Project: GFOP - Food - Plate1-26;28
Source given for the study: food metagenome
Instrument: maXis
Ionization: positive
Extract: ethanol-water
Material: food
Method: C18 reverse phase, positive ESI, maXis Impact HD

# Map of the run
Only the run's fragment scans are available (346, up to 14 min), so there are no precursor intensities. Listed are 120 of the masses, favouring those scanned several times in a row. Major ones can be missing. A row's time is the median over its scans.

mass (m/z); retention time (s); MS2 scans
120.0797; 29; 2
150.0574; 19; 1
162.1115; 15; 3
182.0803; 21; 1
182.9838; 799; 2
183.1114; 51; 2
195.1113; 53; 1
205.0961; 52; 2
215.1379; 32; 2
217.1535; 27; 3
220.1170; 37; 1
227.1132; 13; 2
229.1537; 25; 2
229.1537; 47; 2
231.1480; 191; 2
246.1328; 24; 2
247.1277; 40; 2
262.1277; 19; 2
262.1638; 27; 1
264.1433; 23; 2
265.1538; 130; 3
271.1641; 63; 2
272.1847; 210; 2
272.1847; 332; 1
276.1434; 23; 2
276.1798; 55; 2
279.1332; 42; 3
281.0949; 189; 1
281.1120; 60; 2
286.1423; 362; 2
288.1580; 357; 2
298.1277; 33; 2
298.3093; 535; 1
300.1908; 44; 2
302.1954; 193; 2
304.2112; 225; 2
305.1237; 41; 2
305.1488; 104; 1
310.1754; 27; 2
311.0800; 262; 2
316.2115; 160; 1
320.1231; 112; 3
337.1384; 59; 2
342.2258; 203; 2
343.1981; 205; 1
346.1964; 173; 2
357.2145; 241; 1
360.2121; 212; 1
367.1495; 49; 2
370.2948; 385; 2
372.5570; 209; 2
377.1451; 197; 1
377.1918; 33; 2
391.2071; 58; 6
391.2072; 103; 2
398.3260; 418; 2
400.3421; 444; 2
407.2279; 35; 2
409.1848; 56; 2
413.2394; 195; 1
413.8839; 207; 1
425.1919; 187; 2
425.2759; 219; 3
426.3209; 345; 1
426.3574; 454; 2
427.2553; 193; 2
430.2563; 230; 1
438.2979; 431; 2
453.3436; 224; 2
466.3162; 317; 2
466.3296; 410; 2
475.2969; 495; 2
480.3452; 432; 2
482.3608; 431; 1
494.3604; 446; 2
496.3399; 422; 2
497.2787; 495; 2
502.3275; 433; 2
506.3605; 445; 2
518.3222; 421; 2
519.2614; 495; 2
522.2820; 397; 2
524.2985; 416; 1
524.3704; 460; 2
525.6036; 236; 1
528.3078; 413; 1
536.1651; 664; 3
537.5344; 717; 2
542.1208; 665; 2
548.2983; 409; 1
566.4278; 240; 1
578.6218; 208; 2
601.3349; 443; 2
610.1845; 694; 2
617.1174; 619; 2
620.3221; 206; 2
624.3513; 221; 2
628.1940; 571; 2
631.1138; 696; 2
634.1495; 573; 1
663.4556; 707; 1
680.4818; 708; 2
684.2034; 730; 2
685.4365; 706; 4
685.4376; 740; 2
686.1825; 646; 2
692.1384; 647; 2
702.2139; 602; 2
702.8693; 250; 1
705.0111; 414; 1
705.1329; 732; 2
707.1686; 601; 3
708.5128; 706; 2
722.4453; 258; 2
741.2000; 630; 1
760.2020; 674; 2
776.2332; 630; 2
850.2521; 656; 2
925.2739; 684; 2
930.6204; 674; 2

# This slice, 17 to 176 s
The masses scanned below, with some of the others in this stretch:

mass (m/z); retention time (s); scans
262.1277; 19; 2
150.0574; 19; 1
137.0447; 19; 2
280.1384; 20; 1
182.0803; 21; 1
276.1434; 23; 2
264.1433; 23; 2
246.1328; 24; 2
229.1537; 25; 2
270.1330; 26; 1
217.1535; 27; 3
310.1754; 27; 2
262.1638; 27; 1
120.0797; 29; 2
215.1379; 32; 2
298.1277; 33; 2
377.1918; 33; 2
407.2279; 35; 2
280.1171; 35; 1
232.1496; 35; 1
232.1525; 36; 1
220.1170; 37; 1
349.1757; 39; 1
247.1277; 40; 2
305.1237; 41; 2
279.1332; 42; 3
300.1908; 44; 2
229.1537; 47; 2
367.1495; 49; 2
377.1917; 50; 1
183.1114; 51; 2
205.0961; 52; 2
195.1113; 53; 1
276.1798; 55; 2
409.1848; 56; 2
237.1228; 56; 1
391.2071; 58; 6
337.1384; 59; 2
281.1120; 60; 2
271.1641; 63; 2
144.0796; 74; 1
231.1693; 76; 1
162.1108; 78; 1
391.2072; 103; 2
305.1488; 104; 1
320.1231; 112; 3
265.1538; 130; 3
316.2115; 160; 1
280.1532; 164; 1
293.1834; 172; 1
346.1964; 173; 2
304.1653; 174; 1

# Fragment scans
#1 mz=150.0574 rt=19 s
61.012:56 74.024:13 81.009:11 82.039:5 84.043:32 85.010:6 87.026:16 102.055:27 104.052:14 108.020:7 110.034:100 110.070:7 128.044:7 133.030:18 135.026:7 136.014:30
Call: Ion formula C5H12NO2S+; adduct and structure open. A better scan would help confirm this. Much of the strong signal is not assigned to this ion.

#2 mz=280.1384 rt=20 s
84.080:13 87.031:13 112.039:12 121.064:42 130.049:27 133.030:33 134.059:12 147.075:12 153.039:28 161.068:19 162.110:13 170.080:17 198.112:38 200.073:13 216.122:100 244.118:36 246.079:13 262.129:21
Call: Tentative composition C11H22NO7+.
Peak assignments:
84.080 C5H10N+
112.039 C5H6NO2+
121.064 C8H9O+
130.049 C5H8NO3+
134.059 C8H8NO+
153.039 C4H9O6+
162.110 C7H16NO3+
170.080 C8H12NO3+
198.112 C10H16NO3+
216.122 C10H18NO4+ (loss of CH2O2 + H2O)
244.118 C11H18NO5+ (loss of 2 H2O)
262.129 C11H20NO6+ (loss of H2O)
Candidates for C11H21NO7 [M+H]+, with the chance of each:
CC(C)C(NCC(=O)C(O)C(O)C(O)CO)C(=O)O (0.23)
N-(1-Deoxy-1-fructosyl)valine, CC(C)C(NCC1(O)OC(CO)C(O)C1O)C(=O)O (0.08)
N-(1-deoxy-fructopyranos-1-yl)-valine betaine, CC(C)C(NCC1(O)OCC(O)C(O)C1O)C(=O)O (0.05)
none of these (0.64)

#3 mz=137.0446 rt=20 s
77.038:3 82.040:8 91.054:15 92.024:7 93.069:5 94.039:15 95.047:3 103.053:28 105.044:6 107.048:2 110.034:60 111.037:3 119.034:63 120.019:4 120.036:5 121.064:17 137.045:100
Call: [M+H]+ of C5H4N4O, probably Hypoxanthine, Oc1ncnc2nc[nH]c12.
Peak assignments:
82.040 C3H4N3+ (loss of C2HNO)
92.024 C4H2N3+ (loss of CH3NO)
94.039 C4H4N3+ (loss of HNCO)
110.034 C4H4N3O+ (loss of HCN)
119.034 C5H3N4+ (loss of H2O)
137.045 C5H5N4O+ precursor
Candidates for C5H4N4O [M+H]+, with the chance of each:
Hypoxanthine, Oc1ncnc2nc[nH]c12 (0.82)
Allopurinol, Oc1ncnc2n[nH]cc12 (0.05)
none of these (0.13)

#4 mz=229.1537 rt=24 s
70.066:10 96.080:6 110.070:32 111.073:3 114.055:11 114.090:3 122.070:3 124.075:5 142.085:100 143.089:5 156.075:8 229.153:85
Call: [M]+ of C11H21N2O3, probably Tmap, CC(C(=O)N1CCCC1C(=O)[O-])[N+](C)(C)C.
Peak assignments:
70.066 C4H8N+ pyrrolinium (proline/pyrrolidine immonium)
96.080 C6H10N+
114.055 C5H8NO2+
124.075 C7H10NO+
142.085 C7H12NO2+ (loss of C4H9NO)
229.153 C11H21N2O3+ precursor
Candidates for C11H20N2O3 [M]+, with the chance of each:
Tmap, CC(C(=O)N1CCCC1C(=O)[O-])[N+](C)(C)C (0.77)
none of these (0.23)

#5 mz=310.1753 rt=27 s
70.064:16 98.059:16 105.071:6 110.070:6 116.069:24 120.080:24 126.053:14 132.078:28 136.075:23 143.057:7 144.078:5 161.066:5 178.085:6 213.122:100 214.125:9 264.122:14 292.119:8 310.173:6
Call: Tentatively Pro-Pro-Pro, O=C(O)C1CCCN1C(=O)C1CCCN1C(=O)C1CCCN1 or a related isomer (C15H23N3O4, [M+H]+). A better scan would help confirm this.
Peak assignments:
70.064 C4H8N+
98.059 C5H8NO+
105.071 C8H9+
110.070 C5H8N3+
116.069 C5H10NO2+
120.080 C8H10N+
126.053 C6H8NO2+
132.078 C9H10N+
136.075 C8H10NO+
178.085 C10H12NO2+
213.122 C10H17N2O3+ (loss of C5H7NO)
264.122 C14H18NO4+ (loss of CH6N2)
310.173 C15H24N3O4+ precursor

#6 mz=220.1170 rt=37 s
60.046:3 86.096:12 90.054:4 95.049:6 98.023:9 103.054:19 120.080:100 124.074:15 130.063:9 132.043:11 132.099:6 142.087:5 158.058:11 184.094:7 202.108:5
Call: [M+H]+ of C9H17NO5, probably pantothenic acid, CC(C)(CO)C(O)C(=O)NCCC(=O)O.
Peak assignments:
86.096 C5H12N+
90.054 C3H8NO2+
95.049 C6H7O+
98.023 C4H4NO2+
103.054 C8H7+
120.080 C8H10N+
124.074 C7H10NO+
130.063 C9H8N+
132.043 C8H6NO+
202.108 C9H16NO4+ (loss of H2O)
Candidates for C9H17NO5 [M+H]+, with the chance of each:
pantothenic acid, CC(C)(CO)C(O)C(=O)NCCC(=O)O (0.87)
none of these (0.13)

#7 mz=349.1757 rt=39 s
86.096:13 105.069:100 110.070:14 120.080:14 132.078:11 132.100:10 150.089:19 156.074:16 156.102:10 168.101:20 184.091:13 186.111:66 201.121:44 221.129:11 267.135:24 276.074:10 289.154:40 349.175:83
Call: Ion C18H25N2O5+, likely [M+H]+ of C18H24N2O5; structure open.
Peak assignments:
86.096 C5H12N+
105.069 C8H9+
120.080 C8H10N+
132.100 C6H14NO2+
150.089 C9H12NO+
156.102 C8H14NO2+
168.101 C9H14NO2+
186.111 C9H16NO3+
201.121 C9H17N2O3+
289.154 C16H21N2O3+ (loss of C2H4O2)
349.175 C18H25N2O5+ precursor

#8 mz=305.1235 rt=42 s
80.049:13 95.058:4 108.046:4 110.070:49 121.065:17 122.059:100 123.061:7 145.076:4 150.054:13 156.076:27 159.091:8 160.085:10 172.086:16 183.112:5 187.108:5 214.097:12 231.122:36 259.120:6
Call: Ion C14H17N4O4+, likely [M+H]+ of C14H16N4O4; structure open.
Peak assignments:
80.049 C5H6N+
95.058 C5H7N2+
110.070 C5H8N3+
121.065 C8H9O+
122.059 C7H8NO+
145.076 C9H9N2+
150.054 C8H8NO2+
156.076 C6H10N3O2+
159.091 C10H11N2+
160.085 C9H10N3+
172.086 C10H10N3+
214.097 C12H12N3O+ (loss of C2H5NO3)
231.122 C12H15N4O+ (loss of C2H2O3)
Candidates for C14H16N4O4 [M+H]+, with the chance of each:
O=Cc1cccn1CCC(=O)NC(Cc1cnc[nH]1)C(=O)O (in silico) (0.14)
CC(=O)c1cccn1CC(=O)NC(Cc1cnc[nH]1)C(=O)O (in silico) (0.03)
none of these (0.83)

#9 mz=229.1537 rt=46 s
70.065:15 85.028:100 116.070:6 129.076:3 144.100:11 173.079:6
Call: Ion C11H21N2O3+, likely [M+H]+ of C11H20N2O3; structure open. Likely class: Carboxylic acids and derivatives. A better scan would help confirm this.
Peak assignments:
70.065 C4H8N+
85.028 C4H5O2+
116.070 C5H10NO2+
144.100 C7H14NO2+ (loss of C4H7NO)

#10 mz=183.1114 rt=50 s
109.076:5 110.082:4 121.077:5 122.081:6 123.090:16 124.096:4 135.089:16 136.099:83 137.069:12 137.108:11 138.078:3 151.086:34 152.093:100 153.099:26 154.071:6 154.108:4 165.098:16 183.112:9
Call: Ion C9H15N2O2+, likely [M+H]+ of C9H14N2O2; structure open.
Peak assignments:
109.076 C6H9N2+ (loss of C3H6O2)
123.090 C7H11N2+ (loss of C2H4O2)
135.089 C8H11N2+ (loss of CH4O2)
137.069 C7H9N2O+ (loss of C2H6O)
137.108 C8H13N2+ (loss of CH2O2)
151.086 C8H11N2O+ (loss of CH4O)
183.112 C9H15N2O2+ precursor
Candidates for C9H14N2O2 [M+H]+, with the chance of each:
Cc1nc(C)c(C(O)CO)nc1C (in silico) (0.17)
2-[5-(2-hydroxyethyl)-6-methylpyrazin-2-yl]ethanol, Cc1nc(CCO)cnc1CCO (0.10)
none of these (0.73)

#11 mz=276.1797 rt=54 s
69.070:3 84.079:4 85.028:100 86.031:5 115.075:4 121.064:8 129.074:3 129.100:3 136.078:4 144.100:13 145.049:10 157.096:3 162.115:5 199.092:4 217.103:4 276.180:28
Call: Lipid: CAR 6:0;O (C13H25NO5, [M+H]+).
Peak assignments:
84.079 C5H10N+
85.028 C4H5O2+
115.075 C6H11O2+
121.064 C8H9O+
144.100 C7H14NO2+
145.049 C6H9O4+
276.180 C13H26NO5+ precursor

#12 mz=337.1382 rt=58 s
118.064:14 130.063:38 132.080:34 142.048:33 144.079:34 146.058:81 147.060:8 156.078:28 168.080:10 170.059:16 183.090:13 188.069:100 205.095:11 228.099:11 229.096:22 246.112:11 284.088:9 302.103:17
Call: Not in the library, but it fragments like 1-beta-D-Glucopyranosyl-L-tryptophan (NC(Cc1cn(C2OC(CO)C(O)C(O)C2O)c2ccccc12)C(=O)O) offset by -30.0106 = -CH2O. 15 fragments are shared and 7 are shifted. That gives C16H20N2O6 ([M+H]+). The scaffold is a hypothesis.
Peak assignments:
118.064 C8H8N+
130.063 C9H8N+
132.080 C9H10N+
142.048 C6H8NO3+
144.079 C10H10N+
146.058 C9H8NO+
168.080 C12H10N+
170.059 C11H8NO+
183.090 C12H11N2+
188.069 C11H10NO2+
228.099 C14H14NO2+
229.096 C13H13N2O2+
246.112 C14H16NO3+ (loss of C2H5NO3)
284.088 C16H14NO4+ (loss of 2 H2O + NH3)
302.103 C16H16NO5+ (loss of H2O + NH3)

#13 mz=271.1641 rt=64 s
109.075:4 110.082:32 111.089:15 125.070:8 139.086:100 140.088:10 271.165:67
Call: Tentative formulas, best first: C13H23N2O4+ 0.78. Top candidate: [M+H]+ of C13H22N2O4. If C13H23N2O4+: assigned ions: 139.086 C7H11N2O+, 125.070 C6H9N2O+, 109.075 C6H9N2+.

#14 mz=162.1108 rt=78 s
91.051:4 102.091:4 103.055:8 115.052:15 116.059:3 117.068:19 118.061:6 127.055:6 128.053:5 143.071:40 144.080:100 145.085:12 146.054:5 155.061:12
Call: Tentative composition C7H16NO3+.

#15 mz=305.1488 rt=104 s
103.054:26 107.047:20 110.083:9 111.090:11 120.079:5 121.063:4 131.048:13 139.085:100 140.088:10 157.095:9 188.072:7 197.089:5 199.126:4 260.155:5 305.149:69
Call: Ion C16H21N2O4+; neutral C16H20N2O4, RDBE 8; structure open.
Peak assignments:
103.054 C8H7+
107.047 C7H7O+
111.090 C6H11N2+
120.079 C8H10N+
131.048 C9H7O+
139.085 C7H11N2O+
157.095 C7H13N2O2+
197.089 C9H13N2O3+
305.149 C16H21N2O4+ precursor

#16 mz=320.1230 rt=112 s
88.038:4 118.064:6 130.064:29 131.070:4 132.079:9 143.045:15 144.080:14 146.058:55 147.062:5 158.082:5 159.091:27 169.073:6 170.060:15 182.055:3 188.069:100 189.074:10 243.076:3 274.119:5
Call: Tentatively aspartyltryptophan, NC(CC(=O)O)C(=O)NC(Cc1c[nH]c2ccccc12)C(=O)O or a related isomer (C15H17N3O5, [M+H]+).
Peak assignments:
118.064 C8H8N+
130.064 C9H8N+
132.079 C9H10N+
143.045 C5H7N2O3+
144.080 C10H10N+
146.058 C9H8NO+
159.091 C10H11N2+
170.060 C11H8NO+
188.069 C11H10NO2+

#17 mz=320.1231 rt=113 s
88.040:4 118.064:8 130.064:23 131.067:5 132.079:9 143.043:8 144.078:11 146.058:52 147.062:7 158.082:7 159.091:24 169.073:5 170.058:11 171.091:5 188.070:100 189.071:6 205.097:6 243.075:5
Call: Tentatively aspartyltryptophan, NC(CC(=O)O)C(=O)NC(Cc1c[nH]c2ccccc12)C(=O)O or a related isomer (C15H17N3O5, [M+H]+). Likely class: Carboxylic acids and derivatives.
Peak assignments:
118.064 C8H8N+
130.064 C9H8N+
132.079 C9H10N+
143.043 C5H7N2O3+
144.078 C10H10N+
146.058 C9H8NO+
159.091 C10H11N2+
170.058 C11H8NO+
171.091 C11H11N2+
188.070 C11H10NO2+
205.097 C11H13N2O2+
243.075 C13H11N2O3+ (loss of C2H7NO2)

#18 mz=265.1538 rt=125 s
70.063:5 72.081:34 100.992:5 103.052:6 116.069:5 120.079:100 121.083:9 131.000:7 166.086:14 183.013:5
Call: Ion C14H21N2O3+, likely [M+H]+ of C14H20N2O3; structure open. Likely class: Carboxylic acids and derivatives.
Peak assignments:
70.063 C4H8N+
72.081 C4H10N+
103.052 C8H7+
116.069 C5H10NO2+
120.079 C8H10N+
166.086 C9H12NO2+ (loss of C5H9NO)
Candidates for C14H20N2O3 [M+H]+, with the chance of each:
Valylphenylalanine, CC(C)C(N)C(=O)NC(Cc1ccccc1)C(=O)O (0.10)
none of these (0.90)

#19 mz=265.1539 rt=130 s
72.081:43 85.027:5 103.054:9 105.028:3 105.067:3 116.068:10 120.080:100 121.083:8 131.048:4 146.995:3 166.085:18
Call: Ion C14H21N2O3+, likely [M+H]+ of C14H20N2O3; structure open. Likely class: Carboxylic acids and derivatives.
Peak assignments:
72.081 C4H10N+
85.027 C4H5O2+
103.054 C8H7+
120.080 C8H10N+
166.085 C9H12NO2+ (loss of C5H9NO)
Candidates for C14H20N2O3 [M+H]+, with the chance of each:
Valylphenylalanine, CC(C)C(N)C(=O)NC(Cc1ccccc1)C(=O)O (0.10)
none of these (0.90)

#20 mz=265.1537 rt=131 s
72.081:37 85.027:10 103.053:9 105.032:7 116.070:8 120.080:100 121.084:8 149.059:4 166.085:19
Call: Ion C14H21N2O3+, likely [M+H]+ of C14H20N2O3; structure open. Likely class: Carboxylic acids and derivatives.
Peak assignments:
72.081 C4H10N+
85.027 C4H5O2+
103.053 C8H7+
105.032 C7H5O+
116.070 C5H10NO2+
120.080 C8H10N+
166.085 C9H12NO2+ (loss of C5H9NO)
Candidates for C14H20N2O3 [M+H]+, with the chance of each:
Valylphenylalanine, CC(C)C(N)C(=O)NC(Cc1ccccc1)C(=O)O (0.10)
none of these (0.90)

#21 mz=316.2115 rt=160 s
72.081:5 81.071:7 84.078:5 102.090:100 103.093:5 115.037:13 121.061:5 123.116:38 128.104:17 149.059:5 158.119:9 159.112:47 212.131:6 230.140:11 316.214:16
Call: Ion C16H30NO5+, likely [M+H]+ of C16H29NO5; structure open. A better scan would help confirm this.
Peak assignments:
72.081 C4H10N+
102.090 C5H12NO+
115.037 C5H7O3+
123.116 C9H15+
149.059 C9H9O2+
Candidates for C16H29NO5 [M+H]+, with the chance of each:
COC(=O)CCC(=O)OCCN1C(C)(C)CC(O)CC1(C)C (0.17)
COC(=O)CCC(=O)OC1CC(C)(C)N(CCO)C(C)(C)C1 (in silico) (0.04)
none of these (0.79)

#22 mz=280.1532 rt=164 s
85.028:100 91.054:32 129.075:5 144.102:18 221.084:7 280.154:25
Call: Ion formula C15H22NO4+; adduct and structure open. Likely class: Fatty Acyls.
Peak assignments:
85.028 C4H5O2+
91.054 C7H7+
144.102 C7H14NO2+
280.154 C15H22NO4+ precursor

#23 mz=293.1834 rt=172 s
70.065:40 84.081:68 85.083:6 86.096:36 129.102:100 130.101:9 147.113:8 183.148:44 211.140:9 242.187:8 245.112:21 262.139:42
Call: Precursor loses CH5N to 262.139. Fragments with one fitting formula: 86.096 C5H12N+, 84.081 C5H10N+, 70.065 C4H8N+.

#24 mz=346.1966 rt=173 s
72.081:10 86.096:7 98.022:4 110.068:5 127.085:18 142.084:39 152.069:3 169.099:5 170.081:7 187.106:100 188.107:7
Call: Tentatively Asp-Val-Leu, CC(C)CC(NC(=O)C(NC(=O)C(N)CC(=O)O)C(C)C)C(=O)O or a related isomer (C15H27N3O6, [M+H]+). Likely class: Polypeptides.
Peak assignments:
72.081 C4H10N+
86.096 C5H12N+
127.085 C6H11N2O+
142.084 C7H12NO2+
169.099 C13H13+
170.081 C8H12NO3+
187.106 C8H15N2O3+
Candidates for C15H27N3O6 [M+H]+, with the chance of each:
Asp-Val-Leu, CC(C)CC(NC(=O)C(NC(=O)C(N)CC(=O)O)C(C)C)C(=O)O (0.15)
Asp-Val-Ile, CCC(C)C(NC(=O)C(NC(=O)C(N)CC(=O)O)C(C)C)C(=O)O (0.08)
none of these (0.77)

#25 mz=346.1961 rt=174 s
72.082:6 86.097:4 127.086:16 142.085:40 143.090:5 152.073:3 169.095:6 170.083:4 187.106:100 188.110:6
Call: Tentatively Asp-Val-Leu, CC(C)CC(NC(=O)C(NC(=O)C(N)CC(=O)O)C(C)C)C(=O)O or a related isomer (C15H27N3O6, [M+H]+). Likely class: Polypeptides.
Peak assignments:
127.086 C6H11N2O+
142.085 C7H12NO2+
169.095 C8H13N2O2+
187.106 C8H15N2O3+
Candidates for C15H27N3O6 [M+H]+, with the chance of each:
Asp-Val-Leu, CC(C)CC(NC(=O)C(NC(=O)C(N)CC(=O)O)C(C)C)C(=O)O (0.15)
Asp-Val-Ile, CCC(C)C(NC(=O)C(NC(=O)C(N)CC(=O)O)C(C)C)C(=O)O (0.08)
none of these (0.77)

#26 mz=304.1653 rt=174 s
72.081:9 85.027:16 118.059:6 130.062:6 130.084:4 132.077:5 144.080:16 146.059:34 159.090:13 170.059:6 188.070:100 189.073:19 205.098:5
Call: Tentatively Val-trp, CC(C)C(N)C(=O)NC(Cc1c[nH]c2ccccc12)C(=O)O or a related isomer (C16H21N3O3, [M+H]+). Likely class: Carboxylic acids and derivatives.
Peak assignments:
72.081 C4H10N+
85.027 C4H5O2+
118.059 C3H8N3O2+
130.084 C6H12NO2+
144.080 C10H10N+
146.059 C9H8NO+
159.090 C10H11N2+
170.059 C11H8NO+
188.070 C11H10NO2+

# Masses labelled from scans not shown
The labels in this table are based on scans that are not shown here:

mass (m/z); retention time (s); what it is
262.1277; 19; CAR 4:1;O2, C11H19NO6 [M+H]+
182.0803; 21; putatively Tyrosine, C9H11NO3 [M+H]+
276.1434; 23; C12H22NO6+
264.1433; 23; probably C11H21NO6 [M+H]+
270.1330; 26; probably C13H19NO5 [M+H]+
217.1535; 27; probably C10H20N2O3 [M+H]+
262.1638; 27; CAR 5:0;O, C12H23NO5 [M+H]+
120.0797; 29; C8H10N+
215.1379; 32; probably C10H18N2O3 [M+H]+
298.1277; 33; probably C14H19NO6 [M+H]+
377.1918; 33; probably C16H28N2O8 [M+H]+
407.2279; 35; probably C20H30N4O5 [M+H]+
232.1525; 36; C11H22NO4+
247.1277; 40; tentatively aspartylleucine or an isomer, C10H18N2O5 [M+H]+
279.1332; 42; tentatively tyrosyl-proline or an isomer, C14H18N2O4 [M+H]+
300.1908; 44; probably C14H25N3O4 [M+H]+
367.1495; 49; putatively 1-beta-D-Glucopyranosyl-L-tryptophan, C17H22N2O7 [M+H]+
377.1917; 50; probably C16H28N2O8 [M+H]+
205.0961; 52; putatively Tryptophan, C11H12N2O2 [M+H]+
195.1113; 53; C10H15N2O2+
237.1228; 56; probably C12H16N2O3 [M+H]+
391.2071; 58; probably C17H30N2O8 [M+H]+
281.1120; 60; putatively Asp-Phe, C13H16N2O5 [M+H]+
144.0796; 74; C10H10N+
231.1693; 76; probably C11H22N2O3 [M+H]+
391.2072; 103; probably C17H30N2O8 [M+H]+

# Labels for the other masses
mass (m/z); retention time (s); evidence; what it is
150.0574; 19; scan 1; probably C5H12NO2S+ (the spectrum may be mixed)
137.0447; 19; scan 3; likely Hypoxanthine, C5H4N4O [M+H]+
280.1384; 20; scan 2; tentatively C11H22NO7+
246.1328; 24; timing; probably [M+H-H2O]+ of the molecule that gives 264.1433 (C11H21NO6)
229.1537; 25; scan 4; likely Tmap, C11H21N2O3 [M]+
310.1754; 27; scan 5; tentatively Pro-Pro-Pro or an isomer, C15H23N3O4 [M+H]+
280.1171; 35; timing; probably [M+H-H2O]+ of the molecule that gives 298.1277 (C14H19NO6)
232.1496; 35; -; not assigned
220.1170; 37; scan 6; likely pantothenic acid, C9H17NO5 [M+H]+
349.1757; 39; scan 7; probably C18H24N2O5 [M+H]+
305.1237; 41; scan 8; probably C14H16N4O4 [M+H]+
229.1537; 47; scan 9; probably C11H20N2O3 [M+H]+
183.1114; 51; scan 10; probably C9H14N2O2 [M+H]+
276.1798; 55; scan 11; CAR 6:0;O, C13H25NO5 [M+H]+
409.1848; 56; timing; probably [2M+H]+ of the molecule that gives 205.0961 (putatively Tryptophan)
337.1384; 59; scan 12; probably C16H20N2O6 [M+H]+
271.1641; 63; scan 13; not assigned
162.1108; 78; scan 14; tentatively C7H16NO3+
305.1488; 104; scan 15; C16H21N2O4+
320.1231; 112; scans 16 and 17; tentatively aspartyltryptophan or an isomer, C15H17N3O5 [M+H]+
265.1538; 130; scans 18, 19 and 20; probably C14H20N2O3 [M+H]+
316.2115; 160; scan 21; probably C16H29NO5 [M+H]+
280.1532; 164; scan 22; C15H22NO4+
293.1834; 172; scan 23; not assigned
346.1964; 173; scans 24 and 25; tentatively Asp-Val-Leu or an isomer, C15H27N3O6 [M+H]+
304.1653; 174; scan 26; tentatively Val-trp or an isomer, C16H21N3O3 [M+H]+

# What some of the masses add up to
- At 23 s, 2 masses probably come from one molecule, C11H21NO6: 264.1433 [M+H]+ and 246.1328 [M+H-H2O]+.
- At 33 s, 2 masses probably come from one molecule, C14H19NO6: 298.1277 [M+H]+ and 280.1171 [M+H-H2O]+.
- At 52 s, 2 masses probably come from one molecule, putatively Tryptophan (C11H12N2O2): 205.0961 [M+H]+ and 409.1848 [2M+H]+.